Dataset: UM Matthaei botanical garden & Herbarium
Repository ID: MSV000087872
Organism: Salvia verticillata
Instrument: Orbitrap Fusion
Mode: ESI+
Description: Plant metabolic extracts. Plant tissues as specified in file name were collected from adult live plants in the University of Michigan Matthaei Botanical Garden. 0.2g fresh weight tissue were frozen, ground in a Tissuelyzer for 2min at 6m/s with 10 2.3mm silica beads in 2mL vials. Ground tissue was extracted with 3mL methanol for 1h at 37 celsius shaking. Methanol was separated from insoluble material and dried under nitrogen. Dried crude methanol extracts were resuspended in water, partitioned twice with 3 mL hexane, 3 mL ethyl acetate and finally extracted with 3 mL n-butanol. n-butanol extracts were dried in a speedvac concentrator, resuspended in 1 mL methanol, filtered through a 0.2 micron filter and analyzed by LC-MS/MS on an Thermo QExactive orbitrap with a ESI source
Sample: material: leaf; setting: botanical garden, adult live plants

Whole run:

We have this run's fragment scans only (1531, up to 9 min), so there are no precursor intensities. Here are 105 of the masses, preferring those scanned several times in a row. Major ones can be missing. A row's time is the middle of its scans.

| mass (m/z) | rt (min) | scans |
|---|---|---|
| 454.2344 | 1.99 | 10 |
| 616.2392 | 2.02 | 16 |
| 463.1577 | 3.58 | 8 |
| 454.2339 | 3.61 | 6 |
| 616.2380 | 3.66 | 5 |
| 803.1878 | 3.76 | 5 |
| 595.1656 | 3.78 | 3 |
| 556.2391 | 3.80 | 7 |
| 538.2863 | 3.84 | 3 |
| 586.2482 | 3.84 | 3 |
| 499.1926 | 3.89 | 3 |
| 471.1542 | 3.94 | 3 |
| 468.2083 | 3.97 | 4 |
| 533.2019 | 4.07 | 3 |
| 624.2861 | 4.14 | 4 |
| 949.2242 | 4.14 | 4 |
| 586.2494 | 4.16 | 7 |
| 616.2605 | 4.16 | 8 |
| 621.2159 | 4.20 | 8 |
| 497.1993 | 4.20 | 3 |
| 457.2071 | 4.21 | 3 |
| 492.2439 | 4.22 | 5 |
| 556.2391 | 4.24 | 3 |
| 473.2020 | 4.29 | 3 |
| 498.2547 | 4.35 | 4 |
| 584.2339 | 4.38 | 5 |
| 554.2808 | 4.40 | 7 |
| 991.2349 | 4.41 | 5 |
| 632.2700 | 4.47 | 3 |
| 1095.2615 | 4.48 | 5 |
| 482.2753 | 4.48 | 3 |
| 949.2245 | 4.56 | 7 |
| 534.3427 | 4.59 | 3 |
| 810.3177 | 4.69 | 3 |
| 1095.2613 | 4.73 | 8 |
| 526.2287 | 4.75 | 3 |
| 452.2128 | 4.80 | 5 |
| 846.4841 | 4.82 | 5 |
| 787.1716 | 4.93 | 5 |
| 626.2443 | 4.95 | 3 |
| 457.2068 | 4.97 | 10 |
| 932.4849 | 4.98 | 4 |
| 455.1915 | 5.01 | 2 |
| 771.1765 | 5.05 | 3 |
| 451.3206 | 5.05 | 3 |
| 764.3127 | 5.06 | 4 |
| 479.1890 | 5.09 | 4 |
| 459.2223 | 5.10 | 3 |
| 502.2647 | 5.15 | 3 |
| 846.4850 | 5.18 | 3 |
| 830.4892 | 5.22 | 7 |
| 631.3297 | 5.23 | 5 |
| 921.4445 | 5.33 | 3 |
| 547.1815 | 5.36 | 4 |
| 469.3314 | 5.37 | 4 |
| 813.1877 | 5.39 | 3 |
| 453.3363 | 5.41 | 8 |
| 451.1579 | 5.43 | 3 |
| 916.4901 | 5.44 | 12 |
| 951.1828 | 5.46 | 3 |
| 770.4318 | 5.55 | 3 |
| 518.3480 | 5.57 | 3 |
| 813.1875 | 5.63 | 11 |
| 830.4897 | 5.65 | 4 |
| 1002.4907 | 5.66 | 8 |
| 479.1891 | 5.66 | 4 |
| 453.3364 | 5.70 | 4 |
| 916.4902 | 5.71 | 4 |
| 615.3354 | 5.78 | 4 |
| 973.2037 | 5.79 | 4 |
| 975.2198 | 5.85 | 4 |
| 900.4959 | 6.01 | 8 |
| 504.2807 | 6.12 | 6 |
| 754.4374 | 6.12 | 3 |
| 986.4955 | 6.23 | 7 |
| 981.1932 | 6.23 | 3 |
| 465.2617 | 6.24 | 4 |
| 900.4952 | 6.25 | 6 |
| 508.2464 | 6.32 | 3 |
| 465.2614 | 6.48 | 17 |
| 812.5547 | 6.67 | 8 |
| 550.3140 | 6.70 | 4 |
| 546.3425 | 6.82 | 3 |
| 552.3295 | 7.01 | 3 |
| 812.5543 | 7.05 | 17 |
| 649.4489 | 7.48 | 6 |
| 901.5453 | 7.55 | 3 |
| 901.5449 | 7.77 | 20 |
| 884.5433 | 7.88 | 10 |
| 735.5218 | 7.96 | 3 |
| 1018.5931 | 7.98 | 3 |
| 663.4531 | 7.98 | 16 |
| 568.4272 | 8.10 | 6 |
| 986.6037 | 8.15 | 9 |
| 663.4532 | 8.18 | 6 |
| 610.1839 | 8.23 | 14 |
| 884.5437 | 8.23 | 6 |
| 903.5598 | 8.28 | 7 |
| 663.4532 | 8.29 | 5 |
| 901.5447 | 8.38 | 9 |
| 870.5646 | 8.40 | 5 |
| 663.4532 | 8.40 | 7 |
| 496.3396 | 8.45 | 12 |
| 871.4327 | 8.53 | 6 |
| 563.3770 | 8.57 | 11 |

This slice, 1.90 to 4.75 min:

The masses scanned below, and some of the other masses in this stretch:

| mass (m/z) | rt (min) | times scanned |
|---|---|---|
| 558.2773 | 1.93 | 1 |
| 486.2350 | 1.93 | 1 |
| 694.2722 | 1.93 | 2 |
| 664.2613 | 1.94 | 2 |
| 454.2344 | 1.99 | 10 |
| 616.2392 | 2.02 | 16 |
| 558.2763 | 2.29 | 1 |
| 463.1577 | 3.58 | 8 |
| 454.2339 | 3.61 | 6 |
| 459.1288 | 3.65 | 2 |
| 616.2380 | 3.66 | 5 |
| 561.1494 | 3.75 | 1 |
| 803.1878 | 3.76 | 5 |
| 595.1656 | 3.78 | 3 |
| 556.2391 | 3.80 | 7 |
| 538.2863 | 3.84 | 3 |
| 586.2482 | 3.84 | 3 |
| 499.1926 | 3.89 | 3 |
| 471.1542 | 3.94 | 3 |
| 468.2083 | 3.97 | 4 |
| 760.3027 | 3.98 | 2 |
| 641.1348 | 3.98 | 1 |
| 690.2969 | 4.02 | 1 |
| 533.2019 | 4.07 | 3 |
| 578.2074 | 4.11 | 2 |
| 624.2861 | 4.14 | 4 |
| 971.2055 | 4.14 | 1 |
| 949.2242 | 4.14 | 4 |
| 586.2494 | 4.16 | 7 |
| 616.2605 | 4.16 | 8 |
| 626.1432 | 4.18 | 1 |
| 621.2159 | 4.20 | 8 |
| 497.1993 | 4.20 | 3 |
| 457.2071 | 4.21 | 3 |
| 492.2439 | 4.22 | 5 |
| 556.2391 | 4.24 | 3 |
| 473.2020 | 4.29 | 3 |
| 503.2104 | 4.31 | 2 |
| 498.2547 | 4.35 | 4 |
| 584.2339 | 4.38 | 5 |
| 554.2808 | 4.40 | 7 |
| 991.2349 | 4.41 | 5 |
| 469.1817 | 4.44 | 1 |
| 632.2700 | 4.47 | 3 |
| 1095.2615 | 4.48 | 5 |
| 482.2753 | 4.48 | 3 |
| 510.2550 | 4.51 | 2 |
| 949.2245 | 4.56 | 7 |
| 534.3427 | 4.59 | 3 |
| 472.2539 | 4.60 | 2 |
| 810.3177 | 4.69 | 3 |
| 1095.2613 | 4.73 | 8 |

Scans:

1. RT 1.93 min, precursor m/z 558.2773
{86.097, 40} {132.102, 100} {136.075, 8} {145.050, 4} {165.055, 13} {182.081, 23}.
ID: Low-mass fragments fit 132.102 C6H14NO2+, 86.097 C5H12N+.

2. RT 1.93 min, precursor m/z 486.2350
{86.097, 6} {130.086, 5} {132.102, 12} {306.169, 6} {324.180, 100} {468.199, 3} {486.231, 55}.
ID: Low-mass fragments fit 132.102 C6H14NO2+, 130.086 C6H12NO2+, 86.097 C5H12N+. Formula candidates: C23H36NO10+, score 0.17.

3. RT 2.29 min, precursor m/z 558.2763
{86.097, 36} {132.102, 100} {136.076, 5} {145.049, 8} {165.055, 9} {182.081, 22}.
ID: Formula candidates: C23H44NO14+, score 0.78. If C23H44NO14+: assigned ions: 182.081 C9H12NO3+, 165.055 C9H9O3+, 145.049 C6H9O4+.

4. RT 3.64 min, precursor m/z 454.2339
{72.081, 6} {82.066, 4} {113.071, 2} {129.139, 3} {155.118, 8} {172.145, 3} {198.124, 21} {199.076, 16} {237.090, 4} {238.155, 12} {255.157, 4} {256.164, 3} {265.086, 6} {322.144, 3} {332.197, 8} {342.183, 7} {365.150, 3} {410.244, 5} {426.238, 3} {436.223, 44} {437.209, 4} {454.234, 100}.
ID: Likely formula C25H31N3O5 ([M+H]+, ion C25H32N3O5+).
Peak formulas, by exact mass: 454.234 C25H32N3O5+ (precursor) | 437.209 C25H29N2O5+ | 436.223 C25H30N3O4+ | 426.238 C24H32N3O4+ | 410.244 C24H32N3O3+ | 365.150 C21H21N2O4+ | 342.183 C21H26O4+• | 332.197 C18H26N3O3+ | 322.144 C20H20NO3+ | 265.086 C17H13O3+ | 238.155 C12H20N3O2+ | 237.090 C16H13O2+ | 199.076 C13H11O2+ | 198.124 C9H16N3O2+ | 172.145 C8H18N3O+ | 155.118 C8H15N2O+ | 129.139 C7H17N2+ | 113.071 C5H9N2O+ | 82.066 C5H8N+ | 72.081 C4H10N+

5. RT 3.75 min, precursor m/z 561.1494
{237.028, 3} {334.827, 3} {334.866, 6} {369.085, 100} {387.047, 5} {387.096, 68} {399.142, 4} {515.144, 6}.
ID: Formula candidates: C29H25N2O10+, score 0.39; C26H31ClNaO10+, score 0.17.

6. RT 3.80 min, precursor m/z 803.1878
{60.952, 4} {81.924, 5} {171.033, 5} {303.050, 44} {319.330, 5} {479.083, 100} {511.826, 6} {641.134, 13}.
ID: Likely formula C33H38O23 ([M+H]+, ion C33H39O23+). Class: Flavonoids.
Peak formulas, by exact mass: 641.134 C27H29O18+ | 479.083 C21H19O13+ | 303.050 C15H11O7+
Chance of each structure for C33H38O23 [M+H]+: Quercetin 3-gentiobioside-7-glucuronide, O=C(O)C1OC(Oc2cc(O)c3c(=O)c(OC4OC(COC5OC(CO)C(O)C(O)C5O)C(O)C(O)C4O)c(-c4ccc(O)c(O)c4)oc3c2)C(O)C(O)C1O (13%) | 6-Hydroxyl kaempherol-3,6-O-diglucosyl-7-O-Glucuronic acid, O=C(O)C1OC(Oc2cc3oc(-c4ccc(O)cc4)c(OC4OC(CO)C(O)C(O)C4O)c(=O)c3c(O)c2OC2OC(CO)C(O)C(O)C2O)C(O)C(O)C1O (4%) | something else (83%)

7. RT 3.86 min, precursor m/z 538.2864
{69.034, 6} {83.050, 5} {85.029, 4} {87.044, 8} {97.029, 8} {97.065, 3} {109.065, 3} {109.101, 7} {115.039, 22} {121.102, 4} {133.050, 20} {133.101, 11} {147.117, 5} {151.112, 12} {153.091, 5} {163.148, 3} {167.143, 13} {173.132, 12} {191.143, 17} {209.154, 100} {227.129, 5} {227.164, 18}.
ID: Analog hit: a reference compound | CC1CCC2(O1)C(C)(C)CC(OC1OC(COC3OCC(O)(CO)C3O)C(O)C(O)C1O)CC2(C)O | [M+NH4]+ | delta -2.0157 | -H2. Ion C24H44NO12+, neutral C24H40O12. The formula is firmer than the structure.
Peak formulas, by exact mass: 227.164 C13H23O3+ | 209.154 C13H21O2+ | 191.143 C13H19O+ | 173.132 C13H17+ | 153.091 C9H13O2+ | 133.101 C10H13+ | 133.050 C5H9O4+ | 121.102 C9H13+ | 115.039 C5H7O3+ | 109.101 C8H13+ | 97.065 C6H9O+ | 97.029 C5H5O2+ | 87.044 C4H7O2+ | 85.029 C4H5O2+ | 83.050 C5H7O+ | 69.034 C4H5O+

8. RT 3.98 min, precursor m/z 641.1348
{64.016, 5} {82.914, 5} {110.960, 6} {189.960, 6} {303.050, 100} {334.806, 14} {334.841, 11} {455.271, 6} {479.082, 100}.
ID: Ion formula probably C27H29O18+.
Peak formulas, by exact mass: 479.082 C21H19O13+ | 303.050 C15H11O7+
Chance of each structure for C27H28O18 [M+H]+: O=C(O)C1OC(Oc2cc(O)c3c(=O)c(OC4OC(C(O)CO)C(O)C4O)c(-c4ccc(O)c(O)c4)oc3c2)C(O)C(O)C1O (11%) | O=C(O)C1OC(Oc2cc(-c3oc4cc(O)cc(O)c4c(=O)c3OC3OC(C(O)CO)C(O)C3O)ccc2O)C(O)C(O)C1O (3%) | something else (86%)

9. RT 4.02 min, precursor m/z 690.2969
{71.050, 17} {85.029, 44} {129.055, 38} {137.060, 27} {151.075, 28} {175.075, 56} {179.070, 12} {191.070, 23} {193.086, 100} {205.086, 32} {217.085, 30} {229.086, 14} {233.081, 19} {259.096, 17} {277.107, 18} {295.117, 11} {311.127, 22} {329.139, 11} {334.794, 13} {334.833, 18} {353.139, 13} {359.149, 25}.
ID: Ion formula probably C31H48NO16+.
Peak formulas, by exact mass: 359.149 C20H23O6+ | 353.139 C21H21O5+ | 329.139 C19H21O5+ | 311.127 C19H19O4+ | 295.117 C15H19O6+ | 277.107 C15H17O5+ | 259.096 C15H15O4+ | 233.081 C13H13O4+ | 229.086 C14H13O3+ | 217.085 C13H13O3+ | 205.086 C12H13O3+ | 193.086 C11H13O3+ | 191.070 C11H11O3+ | 179.070 C10H11O3+ | 175.075 C11H11O2+ | 151.075 C9H11O2+ | 137.060 C8H9O2+ | 129.055 C6H9O3+ | 85.029 C4H5O2+ | 71.050 C4H7O+

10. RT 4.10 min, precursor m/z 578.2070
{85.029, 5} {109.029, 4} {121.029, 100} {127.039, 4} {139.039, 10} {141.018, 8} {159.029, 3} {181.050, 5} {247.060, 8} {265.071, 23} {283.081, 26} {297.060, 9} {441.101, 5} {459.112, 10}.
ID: Likely formula C24H32O15 ([M+NH4]+, ion C24H36NO15+).
Peak formulas, by exact mass: 459.112 C19H23O13+ | 297.060 C13H13O8+ | 283.081 C13H15O7+ | 265.071 C13H13O6+ | 247.060 C13H11O5+ | 181.050 C9H9O4+ | 141.018 C6H5O4+ | 139.039 C7H7O3+ | 121.029 C7H5O2+ | 109.029 C6H5O2+ | 85.029 C4H5O2+

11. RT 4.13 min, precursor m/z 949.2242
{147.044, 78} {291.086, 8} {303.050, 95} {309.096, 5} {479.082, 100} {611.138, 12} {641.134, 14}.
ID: Likely formula C42H44O25 ([M+H]+, ion C42H45O25+). Class: Flavonoids.
Peak formulas, by exact mass: 641.134 C27H29O18+ | 611.138 C30H27O14+ | 479.082 C21H19O13+ | 309.096 C15H17O7+ | 303.050 C15H11O7+ | 291.086 C15H15O6+ | 147.044 C9H7O2+

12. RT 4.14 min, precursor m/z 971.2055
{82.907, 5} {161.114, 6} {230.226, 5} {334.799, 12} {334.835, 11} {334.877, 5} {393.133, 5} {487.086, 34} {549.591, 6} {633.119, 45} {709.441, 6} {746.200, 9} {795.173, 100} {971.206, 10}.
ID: Appears at about the same time as scan 11, and the two masses fit one molecule, C42H44O25, as [M+H]+ there and [M+Na]+ here. So this ion is probably C42H44NaO25+.
Peak formulas, by exact mass: 971.206 C42H44NaO25+ (precursor) | 795.173 C36H36NaO19+ | 633.119 C30H26NaO14+ | 393.133 C23H21O6+

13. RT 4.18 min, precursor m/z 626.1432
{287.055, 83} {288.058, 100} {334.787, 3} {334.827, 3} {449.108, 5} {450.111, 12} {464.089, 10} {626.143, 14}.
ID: Likely formula C27H28O17 ([M+H]+, ion C27H29O17+). Class: Flavonoids. The selected precursor is its M+1 isotope peak.

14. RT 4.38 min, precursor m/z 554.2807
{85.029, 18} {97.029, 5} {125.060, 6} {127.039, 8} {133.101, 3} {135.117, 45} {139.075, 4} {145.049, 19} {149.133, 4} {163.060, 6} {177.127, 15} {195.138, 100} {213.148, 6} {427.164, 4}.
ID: Likely formula C24H40O13 ([M+NH4]+, ion C24H44NO13+).
Peak formulas, by exact mass: 213.148 C12H21O3+ | 195.138 C12H19O2+ | 177.127 C12H17O+ | 163.060 C6H11O5+ | 145.049 C6H9O4+ | 139.075 C8H11O2+ | 135.117 C10H15+ | 127.039 C6H7O3+ | 125.060 C7H9O2+ | 97.029 C5H5O2+ | 85.029 C4H5O2+

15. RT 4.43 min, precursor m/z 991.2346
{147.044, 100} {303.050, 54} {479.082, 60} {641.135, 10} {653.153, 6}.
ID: Likely formula C44H46O26 ([M+H]+, ion C44H47O26+). Class: Flavonoids.
Peak formulas, by exact mass: 641.135 C27H29O18+ | 479.082 C21H19O13+ | 303.050 C15H11O7+ | 147.044 C9H7O2+

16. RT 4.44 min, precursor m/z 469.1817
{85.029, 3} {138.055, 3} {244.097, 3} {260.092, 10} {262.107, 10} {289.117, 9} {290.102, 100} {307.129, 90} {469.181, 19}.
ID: Ion formula probably C21H29N2O10+. This scan alone may not settle the call.
Peak formulas, by exact mass: 469.181 C21H29N2O10+ (precursor) | 307.129 C15H19N2O5+ | 290.102 C15H16NO5+ | 289.117 C15H17N2O4+ | 262.107 C14H16NO4+ | 260.092 C14H14NO4+

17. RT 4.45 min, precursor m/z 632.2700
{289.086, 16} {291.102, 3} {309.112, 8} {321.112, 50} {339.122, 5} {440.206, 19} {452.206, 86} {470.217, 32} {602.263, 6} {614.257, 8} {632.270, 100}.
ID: Likely formula C32H41NO12 ([M+H]+, ion C32H42NO12+).
Peak formulas, by exact mass: 632.270 C32H42NO12+ (precursor) | 614.257 C32H40NO11+ | 470.217 C26H32NO7+ | 452.206 C26H30NO6+ | 440.206 C25H30NO6+ | 339.122 C20H19O5+ | 321.112 C20H17O4+ | 309.112 C19H17O4+ | 289.086 C19H13O3+

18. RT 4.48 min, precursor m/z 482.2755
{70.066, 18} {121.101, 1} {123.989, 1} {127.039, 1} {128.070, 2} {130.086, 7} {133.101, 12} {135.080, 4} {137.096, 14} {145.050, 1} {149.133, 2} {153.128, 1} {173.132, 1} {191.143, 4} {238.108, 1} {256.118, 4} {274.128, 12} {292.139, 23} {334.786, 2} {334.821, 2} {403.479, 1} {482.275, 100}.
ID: Ion formula probably C25H40NO8+.
Peak formulas, by exact mass: 482.275 C25H40NO8+ (precursor) | 292.139 C12H22NO7+ | 274.128 C12H20NO6+ | 256.118 C12H18NO5+ | 238.108 C12H16NO4+ | 191.143 C13H19O+ | 173.132 C13H17+ | 153.128 C10H17O+ | 149.133 C11H17+ | 145.050 C6H9O4+ | 137.096 C9H13O+ | 135.080 C9H11O+ | 133.101 C10H13+ | 130.086 C6H12NO2+ | 128.070 C6H10NO2+ | 127.039 C6H7O3+ | 121.101 C9H13+ | 70.066 C4H8N+

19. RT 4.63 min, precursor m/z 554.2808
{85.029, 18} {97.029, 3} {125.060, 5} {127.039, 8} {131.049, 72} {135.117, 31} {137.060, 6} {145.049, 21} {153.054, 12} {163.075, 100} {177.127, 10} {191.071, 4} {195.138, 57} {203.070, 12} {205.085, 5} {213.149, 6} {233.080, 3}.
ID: Ion formula probably C24H44NO13+.
Peak formulas, by exact mass: 213.149 C12H21O3+ | 205.085 C12H13O3+ | 203.070 C12H11O3+ | 195.138 C12H19O2+ | 191.071 C11H11O3+ | 177.127 C12H17O+ | 163.075 C10H11O2+ | 153.054 C8H9O3+ | 145.049 C6H9O4+ | 137.060 C8H9O2+ | 135.117 C10H15+ | 131.049 C9H7O+ | 127.039 C6H7O3+ | 125.060 C7H9O2+ | 85.029 C4H5O2+

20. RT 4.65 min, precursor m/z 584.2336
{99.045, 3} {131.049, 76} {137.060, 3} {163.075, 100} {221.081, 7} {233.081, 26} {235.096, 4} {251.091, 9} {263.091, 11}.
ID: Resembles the [M+NH4]+ spectrum of 8-Hydroxypinoresinol 4'-glucoside (COc1cc(C2OCC3C(c4ccc(OC5OC(CO)C(O)C(O)C5O)c(OC)c4)OCC23O)ccc1O, m/z 554.2232); the precursor differs by +CH2O. Formula C27H34O13, [M+NH4]+.
Peak formulas, by exact mass: 263.091 C14H15O5+ | 251.091 C13H15O5+ | 235.096 C13H15O4+ | 233.081 C13H13O4+ | 221.081 C12H13O4+ | 163.075 C10H11O2+ | 137.060 C8H9O2+ | 131.049 C9H7O+

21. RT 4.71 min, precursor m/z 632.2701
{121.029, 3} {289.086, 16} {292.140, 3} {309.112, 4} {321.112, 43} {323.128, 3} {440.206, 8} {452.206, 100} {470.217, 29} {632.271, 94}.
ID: Likely formula C32H41NO12 ([M+H]+, ion C32H42NO12+).
Peak formulas, by exact mass: 632.271 C32H42NO12+ (precursor) | 470.217 C26H32NO7+ | 452.206 C26H30NO6+ | 440.206 C25H30NO6+ | 321.112 C20H17O4+ | 289.086 C19H13O3+

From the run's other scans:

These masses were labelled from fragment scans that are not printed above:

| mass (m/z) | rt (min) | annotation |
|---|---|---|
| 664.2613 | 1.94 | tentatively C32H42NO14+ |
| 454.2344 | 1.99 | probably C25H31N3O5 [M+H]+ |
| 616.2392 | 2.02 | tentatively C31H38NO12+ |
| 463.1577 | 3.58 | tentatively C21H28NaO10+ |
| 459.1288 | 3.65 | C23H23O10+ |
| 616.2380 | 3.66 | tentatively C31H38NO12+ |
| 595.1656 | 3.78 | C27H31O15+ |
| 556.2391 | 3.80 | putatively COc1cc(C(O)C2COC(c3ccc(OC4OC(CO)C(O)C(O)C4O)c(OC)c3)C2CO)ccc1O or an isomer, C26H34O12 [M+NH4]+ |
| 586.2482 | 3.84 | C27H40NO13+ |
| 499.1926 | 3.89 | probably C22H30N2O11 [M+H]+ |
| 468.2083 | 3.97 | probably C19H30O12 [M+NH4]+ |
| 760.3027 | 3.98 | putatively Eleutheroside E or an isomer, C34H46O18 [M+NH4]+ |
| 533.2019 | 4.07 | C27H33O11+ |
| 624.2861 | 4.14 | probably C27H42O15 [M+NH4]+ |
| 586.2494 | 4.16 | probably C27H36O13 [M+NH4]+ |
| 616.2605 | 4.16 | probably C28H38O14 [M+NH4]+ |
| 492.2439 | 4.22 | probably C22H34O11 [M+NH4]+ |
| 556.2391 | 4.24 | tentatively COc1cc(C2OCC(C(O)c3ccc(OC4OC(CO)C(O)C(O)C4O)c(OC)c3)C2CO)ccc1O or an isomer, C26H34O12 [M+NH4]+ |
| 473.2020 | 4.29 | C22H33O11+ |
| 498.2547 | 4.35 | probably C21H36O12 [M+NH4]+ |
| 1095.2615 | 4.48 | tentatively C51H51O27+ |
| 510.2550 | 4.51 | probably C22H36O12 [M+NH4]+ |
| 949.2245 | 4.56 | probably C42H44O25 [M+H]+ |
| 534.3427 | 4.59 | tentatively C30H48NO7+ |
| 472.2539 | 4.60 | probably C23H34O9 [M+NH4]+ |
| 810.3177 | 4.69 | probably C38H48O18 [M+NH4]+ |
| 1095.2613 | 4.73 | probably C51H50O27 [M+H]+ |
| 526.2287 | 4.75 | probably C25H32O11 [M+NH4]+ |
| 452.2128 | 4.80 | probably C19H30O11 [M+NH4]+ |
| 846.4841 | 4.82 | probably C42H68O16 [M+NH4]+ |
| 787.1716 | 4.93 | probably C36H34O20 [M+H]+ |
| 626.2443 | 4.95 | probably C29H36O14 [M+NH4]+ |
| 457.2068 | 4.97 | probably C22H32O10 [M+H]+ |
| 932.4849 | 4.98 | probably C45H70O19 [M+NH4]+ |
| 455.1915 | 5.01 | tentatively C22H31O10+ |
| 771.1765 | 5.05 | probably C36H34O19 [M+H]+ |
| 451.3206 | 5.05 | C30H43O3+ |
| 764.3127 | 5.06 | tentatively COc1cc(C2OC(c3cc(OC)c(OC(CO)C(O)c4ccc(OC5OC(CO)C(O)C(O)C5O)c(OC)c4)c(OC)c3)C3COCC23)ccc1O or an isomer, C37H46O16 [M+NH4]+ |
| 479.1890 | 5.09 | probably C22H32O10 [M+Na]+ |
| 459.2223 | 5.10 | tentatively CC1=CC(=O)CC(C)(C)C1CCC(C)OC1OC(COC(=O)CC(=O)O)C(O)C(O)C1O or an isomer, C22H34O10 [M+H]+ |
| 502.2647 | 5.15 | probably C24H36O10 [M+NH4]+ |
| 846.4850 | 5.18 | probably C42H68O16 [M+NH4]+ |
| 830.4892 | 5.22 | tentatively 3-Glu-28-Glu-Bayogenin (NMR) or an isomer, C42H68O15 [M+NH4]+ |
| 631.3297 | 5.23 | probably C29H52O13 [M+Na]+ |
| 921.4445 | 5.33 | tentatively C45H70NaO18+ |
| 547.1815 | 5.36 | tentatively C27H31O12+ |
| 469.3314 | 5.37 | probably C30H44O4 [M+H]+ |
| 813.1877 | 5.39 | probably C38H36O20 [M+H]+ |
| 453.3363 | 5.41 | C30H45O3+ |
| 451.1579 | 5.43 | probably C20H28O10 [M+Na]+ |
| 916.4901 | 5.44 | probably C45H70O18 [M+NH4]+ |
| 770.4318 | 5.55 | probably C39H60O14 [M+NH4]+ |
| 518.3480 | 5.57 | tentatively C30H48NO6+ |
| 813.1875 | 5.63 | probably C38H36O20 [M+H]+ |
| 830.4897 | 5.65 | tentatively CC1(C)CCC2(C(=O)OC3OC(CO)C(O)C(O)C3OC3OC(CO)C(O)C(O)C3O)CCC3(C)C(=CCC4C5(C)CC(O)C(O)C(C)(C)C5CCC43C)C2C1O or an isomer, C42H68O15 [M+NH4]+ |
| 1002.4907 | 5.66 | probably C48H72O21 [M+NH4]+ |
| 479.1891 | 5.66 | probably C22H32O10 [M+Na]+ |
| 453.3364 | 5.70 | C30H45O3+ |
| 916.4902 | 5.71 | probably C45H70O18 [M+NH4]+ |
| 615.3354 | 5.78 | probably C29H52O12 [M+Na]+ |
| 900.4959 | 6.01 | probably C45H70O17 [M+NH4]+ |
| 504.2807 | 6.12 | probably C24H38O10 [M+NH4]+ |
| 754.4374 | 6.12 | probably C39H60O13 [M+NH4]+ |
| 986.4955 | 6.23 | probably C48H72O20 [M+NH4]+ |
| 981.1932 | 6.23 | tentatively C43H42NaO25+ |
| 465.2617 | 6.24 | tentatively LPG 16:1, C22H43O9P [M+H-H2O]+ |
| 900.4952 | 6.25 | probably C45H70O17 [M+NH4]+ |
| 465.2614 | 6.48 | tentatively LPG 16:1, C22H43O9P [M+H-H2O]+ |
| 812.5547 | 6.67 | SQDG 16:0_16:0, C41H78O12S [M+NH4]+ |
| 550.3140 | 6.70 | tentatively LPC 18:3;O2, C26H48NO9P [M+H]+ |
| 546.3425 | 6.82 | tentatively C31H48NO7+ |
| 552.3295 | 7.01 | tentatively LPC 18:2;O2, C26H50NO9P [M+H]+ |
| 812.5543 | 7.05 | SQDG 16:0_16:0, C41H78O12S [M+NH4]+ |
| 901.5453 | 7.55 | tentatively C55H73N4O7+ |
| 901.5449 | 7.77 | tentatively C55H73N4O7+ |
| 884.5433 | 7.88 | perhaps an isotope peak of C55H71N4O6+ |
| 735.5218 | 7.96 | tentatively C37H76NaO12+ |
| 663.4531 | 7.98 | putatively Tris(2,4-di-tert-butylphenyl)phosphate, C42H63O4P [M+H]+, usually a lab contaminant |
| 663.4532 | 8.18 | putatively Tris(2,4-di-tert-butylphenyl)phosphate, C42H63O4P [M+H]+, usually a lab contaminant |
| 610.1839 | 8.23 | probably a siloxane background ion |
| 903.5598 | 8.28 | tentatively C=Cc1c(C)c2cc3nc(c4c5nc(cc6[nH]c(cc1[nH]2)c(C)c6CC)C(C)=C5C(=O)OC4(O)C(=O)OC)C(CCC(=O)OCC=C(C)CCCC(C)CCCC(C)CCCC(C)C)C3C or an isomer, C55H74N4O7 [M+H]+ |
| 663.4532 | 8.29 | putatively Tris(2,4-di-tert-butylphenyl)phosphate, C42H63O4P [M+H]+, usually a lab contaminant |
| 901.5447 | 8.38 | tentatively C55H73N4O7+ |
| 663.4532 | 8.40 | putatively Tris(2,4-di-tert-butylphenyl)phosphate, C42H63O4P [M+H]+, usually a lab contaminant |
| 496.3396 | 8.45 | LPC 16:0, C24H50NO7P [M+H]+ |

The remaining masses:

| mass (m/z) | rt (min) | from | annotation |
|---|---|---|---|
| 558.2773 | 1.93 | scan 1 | not assigned |
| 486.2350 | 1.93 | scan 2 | not assigned |
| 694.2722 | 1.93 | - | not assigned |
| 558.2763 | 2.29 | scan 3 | not assigned |
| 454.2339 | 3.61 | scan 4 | probably C25H31N3O5 [M+H]+ |
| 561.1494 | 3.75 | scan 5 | not assigned |
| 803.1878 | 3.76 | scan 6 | probably C33H38O23 [M+H]+ |
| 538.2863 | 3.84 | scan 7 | probably C24H40O12 [M+NH4]+ |
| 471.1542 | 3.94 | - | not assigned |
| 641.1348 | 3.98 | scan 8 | tentatively C27H29O18+ |
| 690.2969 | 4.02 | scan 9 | tentatively C31H48NO16+ |
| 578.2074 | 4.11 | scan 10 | probably C24H32O15 [M+NH4]+ |
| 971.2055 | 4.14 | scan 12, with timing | probably [M+Na]+ of the molecule that gives 949.2242 (C42H44O25) |
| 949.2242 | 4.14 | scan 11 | probably C42H44O25 [M+H]+ |
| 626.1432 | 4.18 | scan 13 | perhaps an isotope peak of C27H29O17+ |
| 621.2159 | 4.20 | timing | probably [M+Na]+ of the molecule that gives 616.2605 (C28H38O14) |
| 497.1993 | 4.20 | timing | probably [M+Na]+ of the molecule that gives 492.2439 (C22H34O11) |
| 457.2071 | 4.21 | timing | probably [M+H-H2O]+ of the molecule that gives 492.2439 (C22H34O11) |
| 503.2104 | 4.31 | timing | probably [M+Na]+ of the molecule that gives 498.2547 (C21H36O12) |
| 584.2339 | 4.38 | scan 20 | probably C27H34O13 [M+NH4]+ |
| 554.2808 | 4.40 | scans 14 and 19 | probably C24H40O13 [M+NH4]+ |
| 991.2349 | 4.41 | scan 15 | probably C44H46O26 [M+H]+ |
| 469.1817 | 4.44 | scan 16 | tentatively C21H29N2O10+ |
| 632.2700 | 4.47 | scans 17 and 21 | probably C32H41NO12 [M+H]+ |
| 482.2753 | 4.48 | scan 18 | tentatively C25H40NO8+ |
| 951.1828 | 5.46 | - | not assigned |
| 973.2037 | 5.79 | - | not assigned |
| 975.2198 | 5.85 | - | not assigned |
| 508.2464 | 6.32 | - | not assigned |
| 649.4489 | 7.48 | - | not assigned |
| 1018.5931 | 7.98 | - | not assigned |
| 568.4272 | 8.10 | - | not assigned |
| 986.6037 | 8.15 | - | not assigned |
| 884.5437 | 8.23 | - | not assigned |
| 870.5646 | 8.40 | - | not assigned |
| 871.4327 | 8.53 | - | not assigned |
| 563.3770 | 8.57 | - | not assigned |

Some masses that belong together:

- At 4.14 min, 2 masses probably come from one molecule, C42H44O25: 949.2242 [M+H]+ and 971.2055 [M+Na]+.
- At 4.16 min, 2 masses probably come from one molecule, C28H38O14: 616.2605 [M+NH4]+ and 621.2159 [M+Na]+.
- At 4.22 min, 3 masses probably come from one molecule, C22H34O11: 492.2439 [M+NH4]+, 497.1993 [M+Na]+ and 457.2071 [M+H-H2O]+.
- At 4.35 min, 2 masses probably come from one molecule, C21H36O12: 498.2547 [M+NH4]+ and 503.2104 [M+Na]+.